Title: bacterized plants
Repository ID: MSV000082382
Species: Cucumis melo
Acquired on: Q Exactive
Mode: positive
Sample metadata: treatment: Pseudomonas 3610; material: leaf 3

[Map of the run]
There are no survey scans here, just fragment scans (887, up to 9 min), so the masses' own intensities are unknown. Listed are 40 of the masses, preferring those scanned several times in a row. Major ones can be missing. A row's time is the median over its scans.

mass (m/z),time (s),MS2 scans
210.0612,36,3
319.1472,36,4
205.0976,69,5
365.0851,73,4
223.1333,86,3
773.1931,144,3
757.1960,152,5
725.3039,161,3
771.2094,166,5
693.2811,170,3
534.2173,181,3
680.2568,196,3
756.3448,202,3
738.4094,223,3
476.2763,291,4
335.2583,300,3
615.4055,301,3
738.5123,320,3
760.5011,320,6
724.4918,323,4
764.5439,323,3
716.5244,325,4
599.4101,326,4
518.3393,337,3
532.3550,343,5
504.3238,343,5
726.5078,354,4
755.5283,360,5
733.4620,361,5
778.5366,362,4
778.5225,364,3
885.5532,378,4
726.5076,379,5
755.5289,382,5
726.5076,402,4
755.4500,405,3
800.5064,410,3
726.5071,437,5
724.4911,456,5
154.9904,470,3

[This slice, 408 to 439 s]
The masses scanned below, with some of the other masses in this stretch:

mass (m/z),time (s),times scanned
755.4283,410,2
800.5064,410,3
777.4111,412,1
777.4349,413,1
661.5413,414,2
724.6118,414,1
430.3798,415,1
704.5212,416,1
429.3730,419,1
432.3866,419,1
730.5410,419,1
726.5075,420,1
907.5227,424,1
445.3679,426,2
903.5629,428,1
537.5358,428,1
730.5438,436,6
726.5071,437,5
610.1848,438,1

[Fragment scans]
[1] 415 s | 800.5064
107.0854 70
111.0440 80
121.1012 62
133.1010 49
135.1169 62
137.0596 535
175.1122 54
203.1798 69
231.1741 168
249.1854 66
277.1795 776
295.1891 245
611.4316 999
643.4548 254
Fragments with one fitting formula: 135.1169 C10H15+, 121.1012 C9H13+, 111.0440 C6H7O2+, 107.0854 C8H11+.

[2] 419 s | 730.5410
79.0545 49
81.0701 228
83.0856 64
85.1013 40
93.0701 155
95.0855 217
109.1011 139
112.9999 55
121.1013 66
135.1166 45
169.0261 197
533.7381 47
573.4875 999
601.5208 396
Best ion formula, uncertain: C40H77NO8P+. Estimated probability 0.55.
Peak assignments:
- m/z 79.0545 C6H7+
- m/z 81.0701 C6H9+
- m/z 83.0856 C6H11+
- m/z 85.1013 C6H13+
- m/z 93.0701 C7H9+
- m/z 95.0855 C7H11+
- m/z 109.1011 C8H13+
- m/z 112.9999 CH6O4P+
- m/z 121.1013 C9H13+
- m/z 135.1166 C10H15+
- m/z 169.0261 C4H10O5P+
- m/z 573.4875 C37H65O4+
- m/z 601.5208 C39H69O4+

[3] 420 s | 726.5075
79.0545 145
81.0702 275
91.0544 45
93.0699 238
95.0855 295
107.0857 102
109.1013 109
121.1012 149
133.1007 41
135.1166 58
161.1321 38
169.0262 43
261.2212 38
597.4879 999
[M+NH4]+ of C40H69O8P; a weak lead is CCC=CCC=CCC=CCCCCCCCC(=O)OC(COC(=O)CCCCCCCC=CCC=CCCCCC)COP(=O)(O)OC or something close to it. Estimated probability 0.66. Class: Glycerophospholipids.
Peak assignments:
- m/z 79.0545 C6H7+
- m/z 81.0702 C6H9+
- m/z 91.0544 C7H7+
- m/z 93.0699 C7H9+
- m/z 95.0855 C7H11+
- m/z 107.0857 C8H11+
- m/z 109.1013 C8H13+
- m/z 121.1012 C9H13+
- m/z 133.1007 C10H13+
- m/z 135.1166 C10H15+
- m/z 169.0262 C4H10O5P+

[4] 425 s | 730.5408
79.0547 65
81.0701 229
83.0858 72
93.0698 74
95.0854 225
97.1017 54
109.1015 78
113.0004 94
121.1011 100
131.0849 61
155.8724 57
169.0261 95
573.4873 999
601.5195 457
Best ion formula, uncertain: C40H77NO8P+. Estimated probability 0.55.
Peak assignments:
- m/z 79.0547 C6H7+
- m/z 81.0701 C6H9+
- m/z 83.0858 C6H11+
- m/z 93.0698 C7H9+
- m/z 95.0854 C7H11+
- m/z 97.1017 C7H13+
- m/z 109.1015 C8H13+
- m/z 113.0004 CH6O4P+
- m/z 121.1011 C9H13+
- m/z 131.0849 C10H11+
- m/z 169.0261 C4H10O5P+
- m/z 573.4873 C37H65O4+
- m/z 601.5195 C39H69O4+

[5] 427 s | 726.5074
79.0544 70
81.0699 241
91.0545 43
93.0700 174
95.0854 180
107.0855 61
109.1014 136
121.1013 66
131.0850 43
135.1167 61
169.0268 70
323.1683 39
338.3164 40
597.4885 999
[M+NH4]+ of C40H69O8P; a weak lead is CCC=CCC=CCC=CCCCCCCCC(=O)OC(COC(=O)CCCCCCCC=CCC=CCCCCC)COP(=O)(O)OC or something close to it. Estimated probability 0.64. Class: Glycerophospholipids.
Peak assignments:
- m/z 79.0544 C6H7+
- m/z 81.0699 C6H9+
- m/z 91.0545 C7H7+
- m/z 93.0700 C7H9+
- m/z 95.0854 C7H11+
- m/z 107.0855 C8H11+
- m/z 109.1014 C8H13+
- m/z 121.1013 C9H13+
- m/z 131.0850 C10H11+
- m/z 135.1167 C10H15+
- m/z 169.0268 C4H10O5P+
- m/z 597.4885 C39H65O4+

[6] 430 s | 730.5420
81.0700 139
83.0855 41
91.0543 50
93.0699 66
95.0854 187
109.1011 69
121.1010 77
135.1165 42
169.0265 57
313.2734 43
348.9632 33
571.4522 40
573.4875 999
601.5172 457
Best ion formula, uncertain: C40H77NO8P+. A better scan would help confirm this. Estimated probability 0.62.
Peak assignments:
- m/z 81.0700 C6H9+
- m/z 83.0855 C6H11+
- m/z 91.0543 C7H7+
- m/z 93.0699 C7H9+
- m/z 95.0854 C7H11+
- m/z 109.1011 C8H13+
- m/z 121.1010 C9H13+
- m/z 135.1165 C10H15+
- m/z 169.0265 C4H10O5P+
- m/z 313.2734 C19H37O3+
- m/z 573.4875 C37H65O4+
- m/z 601.5172 C39H69O4+

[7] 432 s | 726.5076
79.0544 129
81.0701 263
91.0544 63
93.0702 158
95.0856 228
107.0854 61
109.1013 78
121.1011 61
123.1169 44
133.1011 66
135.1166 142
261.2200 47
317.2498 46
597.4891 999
[M+NH4]+ of C40H69O8P; a weak lead is CCC=CCC=CCC=CCCCCCCCC(=O)OC(COC(=O)CCCCCCCC=CCC=CCCCCC)COP(=O)(O)OC or something close to it. Estimated probability 0.64. Class: Glycerophospholipids.
Peak assignments:
- m/z 79.0544 C6H7+
- m/z 81.0701 C6H9+
- m/z 91.0544 C7H7+
- m/z 93.0702 C7H9+
- m/z 95.0856 C7H11+
- m/z 107.0854 C8H11+
- m/z 109.1013 C8H13+
- m/z 121.1011 C9H13+
- m/z 123.1169 C9H15+
- m/z 133.1011 C10H13+
- m/z 135.1166 C10H15+
- m/z 597.4891 C39H65O4+

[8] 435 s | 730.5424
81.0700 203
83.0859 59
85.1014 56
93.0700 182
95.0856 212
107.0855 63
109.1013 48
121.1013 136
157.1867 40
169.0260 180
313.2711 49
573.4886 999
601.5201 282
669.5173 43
Best ion formula, uncertain: C40H77NO8P+. Estimated probability 0.55.
Peak assignments:
- m/z 81.0700 C6H9+
- m/z 83.0859 C6H11+
- m/z 85.1014 C6H13+
- m/z 93.0700 C7H9+
- m/z 95.0856 C7H11+
- m/z 107.0855 C8H11+
- m/z 109.1013 C8H13+
- m/z 121.1013 C9H13+
- m/z 169.0260 C4H10O5P+
- m/z 573.4886 C37H65O4+
- m/z 601.5201 C39H69O4+

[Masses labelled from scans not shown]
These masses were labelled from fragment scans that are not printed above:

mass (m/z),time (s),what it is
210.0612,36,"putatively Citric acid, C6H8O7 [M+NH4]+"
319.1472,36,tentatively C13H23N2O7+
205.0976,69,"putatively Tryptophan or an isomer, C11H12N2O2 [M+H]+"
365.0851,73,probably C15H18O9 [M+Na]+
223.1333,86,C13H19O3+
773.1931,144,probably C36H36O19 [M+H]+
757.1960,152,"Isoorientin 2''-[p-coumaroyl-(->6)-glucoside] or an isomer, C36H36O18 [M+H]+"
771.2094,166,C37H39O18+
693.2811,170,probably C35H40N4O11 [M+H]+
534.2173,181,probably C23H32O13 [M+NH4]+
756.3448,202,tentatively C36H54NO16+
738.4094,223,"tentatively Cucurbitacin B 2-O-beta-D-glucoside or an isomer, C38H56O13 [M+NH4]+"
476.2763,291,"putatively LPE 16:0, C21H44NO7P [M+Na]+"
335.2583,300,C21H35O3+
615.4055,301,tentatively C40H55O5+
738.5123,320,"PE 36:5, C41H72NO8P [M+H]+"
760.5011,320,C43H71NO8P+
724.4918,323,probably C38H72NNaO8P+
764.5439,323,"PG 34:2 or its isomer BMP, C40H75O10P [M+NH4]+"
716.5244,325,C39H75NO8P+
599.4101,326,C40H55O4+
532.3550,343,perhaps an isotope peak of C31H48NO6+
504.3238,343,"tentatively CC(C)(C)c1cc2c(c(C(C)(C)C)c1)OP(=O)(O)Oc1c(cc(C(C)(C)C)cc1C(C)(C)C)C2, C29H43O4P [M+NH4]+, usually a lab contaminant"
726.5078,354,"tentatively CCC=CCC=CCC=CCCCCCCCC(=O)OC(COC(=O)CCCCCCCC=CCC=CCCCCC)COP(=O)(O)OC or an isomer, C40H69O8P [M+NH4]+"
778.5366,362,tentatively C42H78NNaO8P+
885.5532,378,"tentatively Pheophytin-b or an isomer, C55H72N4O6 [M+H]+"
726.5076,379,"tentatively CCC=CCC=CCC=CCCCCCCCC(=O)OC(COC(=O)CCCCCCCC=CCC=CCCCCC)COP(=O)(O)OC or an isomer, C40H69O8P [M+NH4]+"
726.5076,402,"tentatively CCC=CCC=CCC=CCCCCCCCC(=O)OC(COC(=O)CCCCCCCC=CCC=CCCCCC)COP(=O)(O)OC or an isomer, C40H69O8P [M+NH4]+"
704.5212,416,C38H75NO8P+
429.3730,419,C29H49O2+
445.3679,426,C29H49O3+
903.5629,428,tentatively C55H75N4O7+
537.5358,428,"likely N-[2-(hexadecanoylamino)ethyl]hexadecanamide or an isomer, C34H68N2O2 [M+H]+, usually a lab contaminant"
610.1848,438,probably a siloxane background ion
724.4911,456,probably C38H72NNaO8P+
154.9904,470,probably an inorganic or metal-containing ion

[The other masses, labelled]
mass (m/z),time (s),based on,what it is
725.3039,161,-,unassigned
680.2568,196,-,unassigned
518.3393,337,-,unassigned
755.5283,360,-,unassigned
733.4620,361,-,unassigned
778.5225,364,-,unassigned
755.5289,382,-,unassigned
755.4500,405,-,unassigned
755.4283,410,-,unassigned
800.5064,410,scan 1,unassigned
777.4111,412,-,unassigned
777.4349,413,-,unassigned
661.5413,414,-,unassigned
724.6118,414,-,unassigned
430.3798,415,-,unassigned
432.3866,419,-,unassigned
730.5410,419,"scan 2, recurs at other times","tentatively C40H77NO8P+ (perhaps background, or a peak's tail)"
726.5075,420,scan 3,"tentatively CCC=CCC=CCC=CCCCCCCCC(=O)OC(COC(=O)CCCCCCCC=CCC=CCCCCC)COP(=O)(O)OC or an isomer, C40H69O8P [M+NH4]+"
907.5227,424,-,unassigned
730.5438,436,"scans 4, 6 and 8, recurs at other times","tentatively C40H77NO8P+ (perhaps background, or a peak's tail)"
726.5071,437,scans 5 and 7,"tentatively CCC=CCC=CCC=CCCCCCCCC(=O)OC(COC(=O)CCCCCCCC=CCC=CCCCCC)COP(=O)(O)OC or an isomer, C40H69O8P [M+NH4]+"